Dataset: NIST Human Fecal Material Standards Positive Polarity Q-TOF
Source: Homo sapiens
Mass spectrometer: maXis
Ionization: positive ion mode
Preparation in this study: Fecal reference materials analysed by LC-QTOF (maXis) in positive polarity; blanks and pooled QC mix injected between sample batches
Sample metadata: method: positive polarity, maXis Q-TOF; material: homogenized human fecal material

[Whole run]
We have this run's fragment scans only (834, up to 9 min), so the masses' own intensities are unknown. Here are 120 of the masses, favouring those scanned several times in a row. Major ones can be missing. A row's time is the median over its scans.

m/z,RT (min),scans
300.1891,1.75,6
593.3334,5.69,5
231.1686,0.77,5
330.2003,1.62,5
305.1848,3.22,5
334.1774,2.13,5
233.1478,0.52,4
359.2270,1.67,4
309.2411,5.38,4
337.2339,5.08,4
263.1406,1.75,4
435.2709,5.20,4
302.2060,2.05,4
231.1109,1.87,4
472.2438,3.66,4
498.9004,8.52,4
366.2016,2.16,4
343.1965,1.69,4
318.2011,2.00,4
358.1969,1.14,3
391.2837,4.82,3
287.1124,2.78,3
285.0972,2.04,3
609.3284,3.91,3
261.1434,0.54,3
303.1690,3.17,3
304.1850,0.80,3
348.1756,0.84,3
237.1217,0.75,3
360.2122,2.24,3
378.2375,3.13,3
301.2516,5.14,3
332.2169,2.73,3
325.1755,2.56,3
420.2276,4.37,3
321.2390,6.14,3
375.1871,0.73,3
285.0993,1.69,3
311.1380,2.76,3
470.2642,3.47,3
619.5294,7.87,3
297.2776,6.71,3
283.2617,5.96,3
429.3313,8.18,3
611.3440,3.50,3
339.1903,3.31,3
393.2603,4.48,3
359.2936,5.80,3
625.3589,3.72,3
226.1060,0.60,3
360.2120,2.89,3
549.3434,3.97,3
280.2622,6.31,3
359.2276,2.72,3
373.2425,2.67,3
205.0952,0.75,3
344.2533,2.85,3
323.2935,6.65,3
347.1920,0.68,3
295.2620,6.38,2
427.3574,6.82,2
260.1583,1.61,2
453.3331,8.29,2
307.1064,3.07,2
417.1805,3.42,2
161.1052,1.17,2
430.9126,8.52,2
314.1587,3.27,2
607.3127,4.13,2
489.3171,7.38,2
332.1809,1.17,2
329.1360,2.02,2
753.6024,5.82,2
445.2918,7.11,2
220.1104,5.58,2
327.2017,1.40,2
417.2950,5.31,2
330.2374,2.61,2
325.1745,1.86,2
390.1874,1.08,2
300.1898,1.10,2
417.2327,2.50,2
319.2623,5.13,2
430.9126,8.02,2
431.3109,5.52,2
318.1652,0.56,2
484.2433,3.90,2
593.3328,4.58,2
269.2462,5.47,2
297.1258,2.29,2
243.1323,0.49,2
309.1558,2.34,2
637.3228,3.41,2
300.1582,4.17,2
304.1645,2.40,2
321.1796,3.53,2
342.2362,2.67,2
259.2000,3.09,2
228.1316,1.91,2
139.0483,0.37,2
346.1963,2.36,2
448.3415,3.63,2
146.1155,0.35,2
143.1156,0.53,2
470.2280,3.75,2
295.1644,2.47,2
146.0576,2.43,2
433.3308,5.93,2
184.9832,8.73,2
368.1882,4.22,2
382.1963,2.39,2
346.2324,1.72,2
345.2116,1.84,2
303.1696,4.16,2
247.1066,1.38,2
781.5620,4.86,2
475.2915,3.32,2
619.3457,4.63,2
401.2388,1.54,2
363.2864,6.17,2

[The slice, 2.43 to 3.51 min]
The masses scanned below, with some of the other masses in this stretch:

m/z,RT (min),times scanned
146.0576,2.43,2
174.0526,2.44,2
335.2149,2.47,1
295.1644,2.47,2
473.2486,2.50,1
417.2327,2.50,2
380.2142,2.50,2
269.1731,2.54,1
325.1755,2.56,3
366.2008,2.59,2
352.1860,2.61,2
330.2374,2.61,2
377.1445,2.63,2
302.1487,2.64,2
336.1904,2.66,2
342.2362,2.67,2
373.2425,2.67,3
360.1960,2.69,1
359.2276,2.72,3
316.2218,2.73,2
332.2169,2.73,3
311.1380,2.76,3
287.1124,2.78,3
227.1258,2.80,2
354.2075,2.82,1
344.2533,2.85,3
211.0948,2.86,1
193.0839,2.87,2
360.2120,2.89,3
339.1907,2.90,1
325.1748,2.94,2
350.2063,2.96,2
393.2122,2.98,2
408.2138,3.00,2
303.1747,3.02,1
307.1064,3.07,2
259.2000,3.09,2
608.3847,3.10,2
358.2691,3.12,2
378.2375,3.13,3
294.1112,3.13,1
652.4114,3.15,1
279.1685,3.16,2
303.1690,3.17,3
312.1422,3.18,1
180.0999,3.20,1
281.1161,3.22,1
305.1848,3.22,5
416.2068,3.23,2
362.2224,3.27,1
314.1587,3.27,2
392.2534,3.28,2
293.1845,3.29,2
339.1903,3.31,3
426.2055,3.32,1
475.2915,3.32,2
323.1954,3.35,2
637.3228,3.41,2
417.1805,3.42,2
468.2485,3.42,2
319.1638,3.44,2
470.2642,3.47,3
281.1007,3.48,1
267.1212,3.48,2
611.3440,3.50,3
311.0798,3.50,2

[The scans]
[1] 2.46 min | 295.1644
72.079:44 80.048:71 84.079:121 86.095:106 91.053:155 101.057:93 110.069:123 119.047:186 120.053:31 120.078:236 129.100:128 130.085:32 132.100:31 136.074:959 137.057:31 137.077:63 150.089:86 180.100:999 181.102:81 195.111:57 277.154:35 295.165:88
[M+H]+ of C15H22N2O4; a weak lead is H-Tyr-Leu-OH, CC(C)CC(NC(=O)C(N)Cc1ccc(O)cc1)C(=O)O or something close to it. Class: Carboxylic acids and derivatives.
Peaks: 72.079 C4H10N+; 80.048 C5H6N+; 84.079 C5H10N+; 86.095 C5H12N+; 91.053 C7H7+; 101.057 C5H9O2+; 119.047 C8H7O+; 129.100 C6H13N2O+; 136.074 C8H10NO+; 150.089 C9H12NO+; 180.100 C10H14NO2+; 195.111 C10H15N2O2+; 295.165 precursor

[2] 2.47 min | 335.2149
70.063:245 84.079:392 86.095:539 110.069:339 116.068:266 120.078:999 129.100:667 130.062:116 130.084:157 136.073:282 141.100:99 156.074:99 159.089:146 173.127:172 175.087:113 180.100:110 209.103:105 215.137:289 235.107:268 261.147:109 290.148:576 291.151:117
Small ions: 116.068 C5H10NO2+, 86.095 C5H12N+, 84.079 C5H10N+, 70.063 C4H8N+. Often a marker: 86.095 (leucine or isoleucine immonium), 84.079 (lysine or pipecolate immonium), 70.063 (proline immonium); isomers are possible. No formula scored well. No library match.

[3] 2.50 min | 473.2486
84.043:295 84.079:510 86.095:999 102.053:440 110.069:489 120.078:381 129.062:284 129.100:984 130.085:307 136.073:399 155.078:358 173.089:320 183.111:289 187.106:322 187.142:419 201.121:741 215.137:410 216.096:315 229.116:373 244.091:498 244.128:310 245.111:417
Small ions: 102.053 C4H8NO2+, 86.095 C5H12N+, 84.079 C5H10N+. Often a marker: 86.095 (leucine or isoleucine immonium), 84.079 (lysine or pipecolate immonium); isomers are possible. No formula scored well. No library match.

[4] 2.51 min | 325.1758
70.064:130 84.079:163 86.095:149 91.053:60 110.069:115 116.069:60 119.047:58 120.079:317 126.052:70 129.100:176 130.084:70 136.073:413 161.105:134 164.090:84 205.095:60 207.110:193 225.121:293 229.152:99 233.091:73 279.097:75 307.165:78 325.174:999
Ion formula probably C16H25N2O5+. A better scan would help confirm this.
Peaks: 70.064 C4H8N+; 84.079 C5H10N+; 86.095 C5H12N+; 91.053 C7H7+; 116.069 C5H10NO2+; 119.047 C8H7O+; 126.052 C6H8NO2+; 129.100 C6H13N2O+; 130.084 C6H12NO2+; 136.073 C8H10NO+; 161.105 C10H13N2+; 164.090 C6H14NO4+; 205.095 C11H13N2O2+; 207.110 C11H15N2O2+; 225.121 C11H17N2O3+; 229.152 C11H21N2O3+ loss of C5H4O2; 325.174 precursor

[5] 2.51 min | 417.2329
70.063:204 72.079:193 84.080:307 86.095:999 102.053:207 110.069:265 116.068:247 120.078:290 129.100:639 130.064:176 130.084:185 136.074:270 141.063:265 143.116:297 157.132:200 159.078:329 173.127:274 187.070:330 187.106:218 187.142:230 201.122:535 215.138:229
Ion C18H33N4O7+, likely [M+H]+ of C18H32N4O7; structure open. A better scan would help confirm this.
Peaks: 70.063 C4H8N+; 72.079 C4H10N+; 84.080 C5H10N+; 86.095 C5H12N+; 116.068 C5H10NO2+; 129.100 C6H13N2O+; 130.064 C9H8N+; 130.084 C6H12NO2+; 136.074 C8H10NO+; 141.063 C6H9N2O2+; 143.116 C7H15N2O+; 157.132 C8H17N2O+; 173.127 C8H17N2O2+; 187.070 C7H11N2O4+; 187.106 C8H15N2O3+; 187.142 C9H19N2O2+; 201.122 C9H17N2O3+; 215.138 C10H19N2O3+

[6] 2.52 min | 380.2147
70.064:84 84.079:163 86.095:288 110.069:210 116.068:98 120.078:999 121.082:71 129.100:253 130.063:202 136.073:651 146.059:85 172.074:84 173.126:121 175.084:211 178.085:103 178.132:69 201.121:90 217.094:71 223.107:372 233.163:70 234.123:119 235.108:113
[M+H]+ of C19H29N3O5; a weak lead is Leu-Thr-Phe, CC(C)CC(N)C(=O)NC(C(=O)NC(Cc1ccccc1)C(=O)O)C(C)O or something close to it.
Peaks: 70.064 C4H8N+; 84.079 C5H10N+; 86.095 C5H12N+; 110.069 C5H8N3+; 116.068 C5H10NO2+; 129.100 C6H13N2O+; 130.063 C9H8N+; 136.073 C8H10NO+; 146.059 C9H8NO+; 172.074 C11H10NO+; 173.126 C8H17N2O2+; 175.084 C10H11N2O+; 178.085 C10H12NO2+; 178.132 C10H16N3+; 201.121 C9H17N2O3+; 217.094 C12H13N2O2+; 223.107 C11H15N2O3+; 233.163 C14H21N2O+; 235.108 C17H15O+

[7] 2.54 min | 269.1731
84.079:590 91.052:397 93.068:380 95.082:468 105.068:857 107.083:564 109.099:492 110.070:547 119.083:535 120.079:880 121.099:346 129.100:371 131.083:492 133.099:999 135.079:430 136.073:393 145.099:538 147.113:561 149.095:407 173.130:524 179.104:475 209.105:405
Small ions: 84.079 C5H10N+. Often a marker: 84.079 (lysine or pipecolate immonium); isomers are possible. No formula scored well. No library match.

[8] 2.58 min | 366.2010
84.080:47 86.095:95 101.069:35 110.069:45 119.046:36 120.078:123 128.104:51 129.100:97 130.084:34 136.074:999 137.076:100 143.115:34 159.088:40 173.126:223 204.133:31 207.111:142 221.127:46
Ion C18H28N3O5+, likely [M+H]+ of C18H27N3O5; structure open.
Structure candidates for C18H27N3O5 [M+H]+, most likely first: Ala-Tyr-Leu, CC(C)CC(NC(=O)C(Cc1ccc(O)cc1)NC(=O)C(C)N)C(=O)O: 0.05; Ala-Tyr-Ile, CCC(C)C(NC(=O)C(Cc1ccc(O)cc1)NC(=O)C(C)N)C(=O)O: 0.04; Tyr-Ala-Leu, CC(C)CC(NC(=O)C(C)NC(=O)C(N)Cc1ccc(O)cc1)C(=O)O: 0.04; not listed: 0.87
Peaks: 84.080 C5H10N+; 86.095 C5H12N+; 128.104 C7H14NO+; 129.100 C6H13N2O+; 136.074 C8H10NO+; 173.126 C8H17N2O2+; 207.111 C11H15N2O2+; 221.127 C12H17N2O2+

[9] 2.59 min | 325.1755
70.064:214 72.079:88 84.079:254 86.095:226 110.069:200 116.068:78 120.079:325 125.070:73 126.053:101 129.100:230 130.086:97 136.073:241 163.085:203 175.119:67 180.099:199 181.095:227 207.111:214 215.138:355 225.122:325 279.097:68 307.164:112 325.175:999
Losses from the precursor: H2O to 307.164. Small ions: 130.086 C6H12NO2+, 116.068 C5H10NO2+, 86.095 C5H12N+, 84.079 C5H10N+, 72.079 C4H10N+, 70.064 C4H8N+. Often a marker: 86.095 (leucine or isoleucine immonium), 84.079 (lysine or pipecolate immonium), 70.064 (proline immonium); isomers are possible. Ranked ion formulas (unconfirmed): C16H25N2O5+, score 0.48. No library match.

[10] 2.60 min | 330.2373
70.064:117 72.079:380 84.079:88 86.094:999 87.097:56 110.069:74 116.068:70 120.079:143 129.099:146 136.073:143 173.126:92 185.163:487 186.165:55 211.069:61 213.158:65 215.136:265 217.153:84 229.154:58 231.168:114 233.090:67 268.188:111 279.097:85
Ion C16H32N3O4+, likely [M+H]+ of C16H31N3O4; structure open.
Structure candidates for C16H31N3O4 [M+H]+, most likely first: Leu-Val-Val, CC(C)CC(N)C(=O)NC(C(=O)NC(C(=O)O)C(C)C)C(C)C: 0.11; Ile-Val-Val, CCC(C)C(N)C(=O)NC(C(=O)NC(C(=O)O)C(C)C)C(C)C: 0.05; Val-Ile-Val, CCC(C)C(NC(=O)C(N)C(C)C)C(=O)NC(C(=O)O)C(C)C: 0.05; Val-Leu-Val, CC(C)CC(NC(=O)C(N)C(C)C)C(=O)NC(C(=O)O)C(C)C: 0.03; not listed: 0.76
Peaks: 70.064 C4H8N+; 72.079 C4H10N+; 84.079 C5H10N+; 86.094 C5H12N+; 110.069 C5H8N3+; 136.073 C8H10NO+; 173.126 C8H17N2O2+; 185.163 C10H21N2O+; 213.158 C11H21N2O2+; 215.136 C10H19N2O3+; 217.153 C10H21N2O3+; 229.154 C11H21N2O3+; 231.168 C11H23N2O3+ loss of C5H9NO; 268.188 C15H26NO3+ loss of CH6N2O

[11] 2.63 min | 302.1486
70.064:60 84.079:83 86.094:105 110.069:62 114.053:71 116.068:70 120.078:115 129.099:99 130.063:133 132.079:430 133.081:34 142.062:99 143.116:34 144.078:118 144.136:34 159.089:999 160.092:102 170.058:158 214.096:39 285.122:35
[M+H]+ of C16H19N3O3; probably trp-pro, NC(Cc1c[nH]c2ccccc12)C(=O)N1CCCC1C(=O)O or a near isomer. Class: Carboxylic acids and derivatives.
Peaks: 70.064 C4H8N+; 84.079 C5H10N+; 86.094 C5H12N+; 114.053 C5H8NO2+; 130.063 C9H8N+; 132.079 C9H10N+; 142.062 C10H8N+; 144.078 C10H10N+; 159.089 C10H11N2+; 170.058 C11H8NO+

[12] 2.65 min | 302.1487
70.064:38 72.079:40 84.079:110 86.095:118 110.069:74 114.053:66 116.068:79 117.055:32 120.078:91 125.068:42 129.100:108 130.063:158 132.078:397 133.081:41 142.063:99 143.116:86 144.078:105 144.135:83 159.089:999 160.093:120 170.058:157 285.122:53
[M+H]+ of C16H19N3O3; probably trp-pro, NC(Cc1c[nH]c2ccccc12)C(=O)N1CCCC1C(=O)O or a near isomer. Class: Carboxylic acids and derivatives.
Peaks: 84.079 C5H10N+; 86.095 C5H12N+; 114.053 C5H8NO2+; 116.068 C5H10NO2+; 129.100 C6H13N2O+; 130.063 C9H8N+; 132.078 C9H10N+; 142.063 C10H8N+; 143.116 C7H15N2O+; 144.078 C10H10N+; 159.089 C10H11N2+; 170.058 C11H8NO+; 285.122 C16H17N2O3+ loss of NH3

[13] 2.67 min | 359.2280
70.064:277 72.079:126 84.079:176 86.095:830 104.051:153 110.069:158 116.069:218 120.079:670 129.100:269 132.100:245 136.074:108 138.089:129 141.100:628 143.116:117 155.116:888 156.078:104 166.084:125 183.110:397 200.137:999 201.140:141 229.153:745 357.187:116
[M+H]+ of C16H30N4O5; a weak lead is Asn-Ile-Leu, CCC(C)C(NC(=O)C(N)CC(N)=O)C(=O)NC(CC(C)C)C(=O)O or something close to it. Class: Polypeptides.
Peaks: 70.064 C4H8N+; 72.079 C4H10N+; 84.079 C5H10N+; 86.095 C5H12N+; 110.069 C5H8N3+; 116.069 C5H10NO2+; 129.100 C6H13N2O+; 132.100 C6H14NO2+; 136.074 C8H10NO+; 138.089 C8H12NO+; 141.100 C7H13N2O+; 143.116 C7H15N2O+; 155.116 C8H15N2O+; 156.078 C11H10N+; 166.084 C9H12NO2+; 183.110 C9H15N2O2+; 200.137 C9H18N3O2+; 229.153 C11H21N2O3+

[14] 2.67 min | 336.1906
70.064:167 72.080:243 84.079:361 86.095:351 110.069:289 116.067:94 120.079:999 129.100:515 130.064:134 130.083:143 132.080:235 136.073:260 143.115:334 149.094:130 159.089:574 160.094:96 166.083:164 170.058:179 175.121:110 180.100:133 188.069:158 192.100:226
Ion C17H26N3O4+, likely [M+H]+ of C17H25N3O4; structure open.
Structure candidates for C17H25N3O4 [M+H]+, most likely first: Gly-Leu-Phe, CC(C)CC(NC(=O)CN)C(=O)NC(Cc1ccccc1)C(=O)O: 0.14; Ala-Val-Phe, CC(N)C(=O)NC(C(=O)NC(Cc1ccccc1)C(=O)O)C(C)C: 0.06; Val-Ala-Phe, CC(NC(=O)C(N)C(C)C)C(=O)NC(Cc1ccccc1)C(=O)O: 0.06; Leu-Gly-Phe, CC(C)CC(N)C(=O)NCC(=O)NC(Cc1ccccc1)C(=O)O: 0.03; not listed: 0.71
Peaks: 70.064 C4H8N+; 72.080 C4H10N+; 84.079 C5H10N+; 86.095 C5H12N+; 129.100 C6H13N2O+; 130.064 C9H8N+; 132.080 C9H10N+; 136.073 C8H10NO+; 143.115 C7H15N2O+; 149.094 C10H13O+; 159.089 C10H11N2+; 170.058 C11H8NO+; 175.121 C11H15N2+; 180.100 C10H14NO2+; 188.069 C11H10NO2+; 192.100 C11H14NO2+

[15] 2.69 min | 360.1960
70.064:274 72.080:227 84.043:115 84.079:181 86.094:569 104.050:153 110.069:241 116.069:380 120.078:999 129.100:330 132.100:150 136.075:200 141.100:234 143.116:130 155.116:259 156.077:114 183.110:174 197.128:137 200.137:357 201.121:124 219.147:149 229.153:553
Ion C16H30N3O4S+, likely [M+H]+ of C16H29N3O4S; structure open.
Structure candidates for C16H29N3O4S [M+H]+, most likely first: Met-Pro-Ile, CCC(C)C(NC(=O)C1CCCN1C(=O)C(N)CCSC)C(=O)O: 0.10; Met-Pro-Leu, CSCCC(N)C(=O)N1CCCC1C(=O)NC(CC(C)C)C(=O)O: 0.05; not listed: 0.85
Peaks: 70.064 C4H8N+; 72.080 C4H10N+; 84.043 C4H6NO+; 84.079 C5H10N+; 86.094 C5H12N+; 104.050 C4H10NS+; 110.069 C5H8N3+; 116.069 C5H10NO2+; 129.100 C6H13N2O+; 132.100 C6H14NO2+; 136.075 C8H10NO+; 141.100 C7H13N2O+; 143.116 C7H15N2O+; 155.116 C8H15N2O+; 183.110 C9H15N2O2+; 200.137 C9H18N3O2+; 201.121 C9H17N2O3+; 219.147 C13H19N2O+; 229.153 C11H21N2O3+

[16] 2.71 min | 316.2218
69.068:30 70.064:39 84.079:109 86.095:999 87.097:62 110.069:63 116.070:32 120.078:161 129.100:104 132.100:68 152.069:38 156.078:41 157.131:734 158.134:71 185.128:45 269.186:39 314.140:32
[M+H]+ of C15H29N3O4; a weak lead is Ala-Leu-Ile, CCC(C)C(NC(=O)C(CC(C)C)NC(=O)C(C)N)C(=O)O or something close to it.
Peaks: 84.079 C5H10N+; 86.095 C5H12N+; 110.069 C5H8N3+; 129.100 C6H13N2O+; 132.100 C6H14NO2+; 156.078 C11H10N+; 157.131 C8H17N2O+

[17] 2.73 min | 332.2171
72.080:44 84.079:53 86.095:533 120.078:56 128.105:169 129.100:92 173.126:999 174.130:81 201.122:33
Ion C15H30N3O5+, likely [M+H]+ of C15H29N3O5; structure open. Class: Carboxylic acids and derivatives.
Structure candidates for C15H29N3O5 [M+H]+, most likely first: Ser-Ile-Ile, CCC(C)C(NC(=O)C(NC(=O)C(N)CO)C(C)CC)C(=O)O: 0.16; Ser-Ile-Leu, CCC(C)C(NC(=O)C(N)CO)C(=O)NC(CC(C)C)C(=O)O: 0.10; Ser-Leu-Leu, CC(C)CC(NC(=O)C(CC(C)C)NC(=O)C(N)CO)C(=O)O: 0.04; Ser-Leu-Ile, CCC(C)C(NC(=O)C(CC(C)C)NC(=O)C(N)CO)C(=O)O: 0.04; not listed: 0.66
Peaks: 72.080 C4H10N+; 84.079 C5H10N+; 86.095 C5H12N+; 128.105 C7H14NO+; 129.100 C6H13N2O+; 173.126 C8H17N2O2+

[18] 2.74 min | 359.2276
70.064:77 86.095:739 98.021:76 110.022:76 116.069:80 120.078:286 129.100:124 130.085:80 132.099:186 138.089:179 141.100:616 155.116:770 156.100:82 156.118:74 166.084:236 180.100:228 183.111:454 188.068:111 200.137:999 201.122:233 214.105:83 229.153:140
[M+H]+ of C16H30N4O5; a weak lead is Asn-Ile-Leu, CCC(C)C(NC(=O)C(N)CC(N)=O)C(=O)NC(CC(C)C)C(=O)O or something close to it. Class: Polypeptides.
Peaks: 70.064 C4H8N+; 86.095 C5H12N+; 110.022 C5H4NO2+; 116.069 C5H10NO2+; 129.100 C6H13N2O+; 130.085 C6H12NO2+; 138.089 C8H12NO+; 141.100 C7H13N2O+; 155.116 C8H15N2O+; 156.100 C8H14NO2+; 166.084 C9H12NO2+; 180.100 C10H14NO2+; 183.111 C9H15N2O2+; 188.068 C11H10NO2+; 200.137 C9H18N3O2+; 201.122 C9H17N2O3+; 214.105 C10H16NO4+; 229.153 C11H21N2O3+

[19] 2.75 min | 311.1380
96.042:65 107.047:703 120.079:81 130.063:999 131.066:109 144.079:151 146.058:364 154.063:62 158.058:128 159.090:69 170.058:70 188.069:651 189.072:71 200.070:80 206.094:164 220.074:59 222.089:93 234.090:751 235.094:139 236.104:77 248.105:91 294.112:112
[M+H]+ of C18H18N2O3; a weak lead is O=C(O)C(Cc1c[nH]c2ccccc12)NCc1ccc(O)cc1 or something close to it.
Structure candidates for C18H18N2O3 [M+H]+, most likely first: O=C(O)C(Cc1c[nH]c2ccccc12)NCc1ccc(O)cc1: 0.28; O=C(O)C(Cc1c[nH]c2ccccc12)NCc1ccccc1O: 0.04; not listed: 0.68
Peaks: 96.042 C5H6NO+; 107.047 C7H7O+; 130.063 C9H8N+; 144.079 C10H10N+; 146.058 C9H8NO+; 154.063 C11H8N+; 158.058 C10H8NO+; 159.090 C10H11N2+; 170.058 C11H8NO+; 188.069 C11H10NO2+; 200.070 C12H10NO2+; 206.094 C15H12N+; 220.074 C15H10NO+ loss of C3H9NO2; 222.089 C15H12NO+ loss of C3H7NO2; 234.090 C16H12NO+ loss of C2H7NO2; 236.104 C16H14NO+ loss of C2H5NO2; 248.105 C17H14NO+ loss of CH5NO2; 294.112 C18H16NO3+ loss of NH3

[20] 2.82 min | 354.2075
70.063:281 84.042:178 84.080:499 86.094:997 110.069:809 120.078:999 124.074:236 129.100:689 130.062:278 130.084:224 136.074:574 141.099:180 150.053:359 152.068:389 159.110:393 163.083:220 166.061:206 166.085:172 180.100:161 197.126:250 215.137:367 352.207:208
Small ions: 86.094 C5H12N+, 84.080 C5H10N+, 70.063 C4H8N+. Often a marker: 86.094 (leucine or isoleucine immonium), 84.080 (lysine or pipecolate immonium), 70.063 (proline immonium); isomers are possible. No formula scored well. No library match.

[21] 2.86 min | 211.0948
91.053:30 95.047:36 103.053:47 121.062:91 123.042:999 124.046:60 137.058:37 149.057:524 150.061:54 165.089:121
Tentatively O=C(O)CCCCc1cc(O)cc(O)c1 (C11H14O4, [M+H]+).
Structure candidates for C11H14O4 [M+H]+, most likely first: O=C(O)CCCCc1cc(O)cc(O)c1: 0.59; 5-34DiHydroxyPhenylValeric acid, O=C(O)CCCCc1ccc(O)c(O)c1: 0.06; not listed: 0.35
Peaks: 103.053 C8H7+; 121.062 C8H9O+ loss of C3H6O3; 123.042 C7H7O2+ loss of C4H8O2; 149.057 C9H9O2+ loss of C2H6O2; 165.089 C10H13O2+ loss of CH2O2

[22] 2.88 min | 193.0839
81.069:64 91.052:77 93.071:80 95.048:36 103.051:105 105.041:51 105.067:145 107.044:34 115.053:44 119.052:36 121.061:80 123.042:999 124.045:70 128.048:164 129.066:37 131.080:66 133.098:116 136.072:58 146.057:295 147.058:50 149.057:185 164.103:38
Comes out with scan 21, and together they fit one molecule, C11H14O4, as [M+H]+ there and [M+H-H2O]+ here. So this ion is probably C11H13O3+.
Structure candidates for C11H14O4 [M+H-H2O]+, most likely first: O=C(O)CCCCc1cc(O)cc(O)c1: 0.35; not listed: 0.65
Peaks: 81.069 C6H9+; 115.053 C9H7+ loss of C2H6O3; 123.042 C7H7O2+ loss of C4H6O; 149.057 C9H9O2+ loss of C2H4O

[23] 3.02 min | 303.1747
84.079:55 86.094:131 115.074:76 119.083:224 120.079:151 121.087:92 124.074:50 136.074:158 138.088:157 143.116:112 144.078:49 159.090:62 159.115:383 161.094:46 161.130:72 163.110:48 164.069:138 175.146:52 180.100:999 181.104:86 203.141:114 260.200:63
Small ions: 159.115 C12H15+, 84.079 C5H10N+. No formula scored well. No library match.

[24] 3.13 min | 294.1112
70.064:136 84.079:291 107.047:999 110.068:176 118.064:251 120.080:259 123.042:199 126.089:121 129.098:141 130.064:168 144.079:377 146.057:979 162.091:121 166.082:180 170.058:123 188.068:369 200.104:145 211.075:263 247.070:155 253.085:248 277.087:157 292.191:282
Ion formula probably C18H16NO3+.
Peaks: 70.064 C4H8N+; 107.047 C7H7O+; 118.064 C8H8N+; 123.042 C7H7O2+; 130.064 C9H8N+; 144.079 C10H10N+; 146.057 C9H8NO+; 170.058 C11H8NO+; 188.068 C11H10NO2+; 253.085 C16H13O3+ loss of C2H3N

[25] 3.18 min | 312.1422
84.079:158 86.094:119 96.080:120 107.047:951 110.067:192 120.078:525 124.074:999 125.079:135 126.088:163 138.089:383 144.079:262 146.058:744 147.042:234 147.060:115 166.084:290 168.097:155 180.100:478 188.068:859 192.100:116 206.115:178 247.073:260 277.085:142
Losses from the precursor: C5H8O4 to 180.100, C6H10O4 to 166.084. Small ions: 96.080 C6H10N+, 84.079 C5H10N+. Often a marker: 84.079 (lysine or pipecolate immonium); isomers are possible. No formula scored well. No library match.

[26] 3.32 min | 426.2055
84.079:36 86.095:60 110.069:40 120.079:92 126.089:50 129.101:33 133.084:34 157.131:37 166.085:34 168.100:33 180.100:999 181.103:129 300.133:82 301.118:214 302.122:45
Small ions: 86.095 C5H12N+. No formula scored well. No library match.

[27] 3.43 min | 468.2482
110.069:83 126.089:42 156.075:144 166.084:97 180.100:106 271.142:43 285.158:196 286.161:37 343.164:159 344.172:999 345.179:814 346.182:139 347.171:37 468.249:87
Ion formula probably C26H34N3O5+. This spectrum alone may not be enough to confirm it.
Peaks: 110.069 C5H8N3+; 126.089 C7H12NO+; 156.075 C6H10N3O2+; 166.084 C9H12NO2+; 180.100 C10H14NO2+; 271.142 C16H19N2O2+; 468.249 precursor

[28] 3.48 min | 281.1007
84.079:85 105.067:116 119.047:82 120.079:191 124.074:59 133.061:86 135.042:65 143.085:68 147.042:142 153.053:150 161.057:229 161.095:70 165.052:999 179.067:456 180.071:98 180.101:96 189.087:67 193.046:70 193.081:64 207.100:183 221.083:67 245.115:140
Losses from the precursor: C2H2O3 to 207.100, C6H8O6 to 105.067. Small ions: 143.085 C11H11+, 84.079 C5H10N+. No formula scored well. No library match.

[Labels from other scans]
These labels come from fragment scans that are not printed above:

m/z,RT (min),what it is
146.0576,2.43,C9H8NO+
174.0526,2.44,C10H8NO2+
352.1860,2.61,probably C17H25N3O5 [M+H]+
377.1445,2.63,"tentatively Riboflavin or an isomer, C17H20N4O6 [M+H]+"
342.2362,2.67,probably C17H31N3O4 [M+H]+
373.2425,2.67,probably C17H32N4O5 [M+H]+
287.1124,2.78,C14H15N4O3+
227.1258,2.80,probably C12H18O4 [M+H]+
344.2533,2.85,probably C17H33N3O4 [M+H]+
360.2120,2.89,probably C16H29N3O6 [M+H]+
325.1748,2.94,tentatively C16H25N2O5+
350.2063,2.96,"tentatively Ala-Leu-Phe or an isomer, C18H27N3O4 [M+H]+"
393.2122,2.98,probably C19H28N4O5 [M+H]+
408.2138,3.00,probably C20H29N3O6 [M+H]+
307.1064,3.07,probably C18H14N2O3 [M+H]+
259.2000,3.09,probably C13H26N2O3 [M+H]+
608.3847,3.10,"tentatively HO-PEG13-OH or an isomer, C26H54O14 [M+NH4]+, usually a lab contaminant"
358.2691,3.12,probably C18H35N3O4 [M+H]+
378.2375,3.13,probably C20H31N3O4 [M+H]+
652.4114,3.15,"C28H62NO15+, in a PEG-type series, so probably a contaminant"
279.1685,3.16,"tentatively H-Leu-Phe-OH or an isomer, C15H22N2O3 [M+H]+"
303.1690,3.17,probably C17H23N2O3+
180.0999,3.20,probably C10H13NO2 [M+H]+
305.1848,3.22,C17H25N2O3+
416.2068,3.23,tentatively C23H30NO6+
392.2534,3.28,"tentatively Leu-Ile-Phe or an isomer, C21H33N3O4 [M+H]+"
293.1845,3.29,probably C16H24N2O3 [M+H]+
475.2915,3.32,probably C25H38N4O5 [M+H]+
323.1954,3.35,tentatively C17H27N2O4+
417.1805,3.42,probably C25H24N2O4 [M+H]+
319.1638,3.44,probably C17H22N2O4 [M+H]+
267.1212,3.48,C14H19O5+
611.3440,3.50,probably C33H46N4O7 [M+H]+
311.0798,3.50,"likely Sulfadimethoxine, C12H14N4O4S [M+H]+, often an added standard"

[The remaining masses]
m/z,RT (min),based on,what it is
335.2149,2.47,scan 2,unknown
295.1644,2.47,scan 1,"tentatively H-Tyr-Leu-OH or an isomer, C15H22N2O4 [M+H]+"
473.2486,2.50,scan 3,unknown
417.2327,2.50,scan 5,probably C18H32N4O7 [M+H]+
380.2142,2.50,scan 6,"tentatively Leu-Thr-Phe or an isomer, C19H29N3O5 [M+H]+"
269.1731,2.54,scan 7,unknown
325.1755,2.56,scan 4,tentatively C16H25N2O5+
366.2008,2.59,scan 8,probably C18H27N3O5 [M+H]+
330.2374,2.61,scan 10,probably C16H31N3O4 [M+H]+
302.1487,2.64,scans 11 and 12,"likely trp-pro or an isomer, C16H19N3O3 [M+H]+"
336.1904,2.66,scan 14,probably C17H25N3O4 [M+H]+
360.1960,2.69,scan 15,probably C16H29N3O4S [M+H]+
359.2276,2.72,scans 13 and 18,"tentatively Asn-Ile-Leu or an isomer, C16H30N4O5 [M+H]+"
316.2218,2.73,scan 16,"tentatively Ala-Leu-Ile or an isomer, C15H29N3O4 [M+H]+"
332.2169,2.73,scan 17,probably C15H29N3O5 [M+H]+
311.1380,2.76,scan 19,"tentatively O=C(O)C(Cc1c[nH]c2ccccc12)NCc1ccc(O)cc1 or an isomer, C18H18N2O3 [M+H]+"
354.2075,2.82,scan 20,unknown
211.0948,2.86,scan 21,"tentatively O=C(O)CCCCc1cc(O)cc(O)c1, C11H14O4 [M+H]+"
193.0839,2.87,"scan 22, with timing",probably [M+H-H2O]+ of the molecule that gives 211.0948 (tentatively O=C(O)CCCCc1cc(O)cc(O)c1)
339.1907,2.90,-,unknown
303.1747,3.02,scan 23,unknown
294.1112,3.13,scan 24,tentatively C18H16NO3+
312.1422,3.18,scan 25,unknown
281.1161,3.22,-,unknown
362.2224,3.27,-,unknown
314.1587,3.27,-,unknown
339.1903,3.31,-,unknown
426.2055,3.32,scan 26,unknown
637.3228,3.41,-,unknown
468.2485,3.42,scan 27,tentatively C26H34N3O5+
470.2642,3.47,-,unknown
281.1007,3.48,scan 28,unknown

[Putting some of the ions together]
- At 2.86 min, 2 masses probably come from one molecule, tentatively O=C(O)CCCCc1cc(O)cc(O)c1 (C11H14O4): 211.0948 [M+H]+ and 193.0839 [M+H-H2O]+.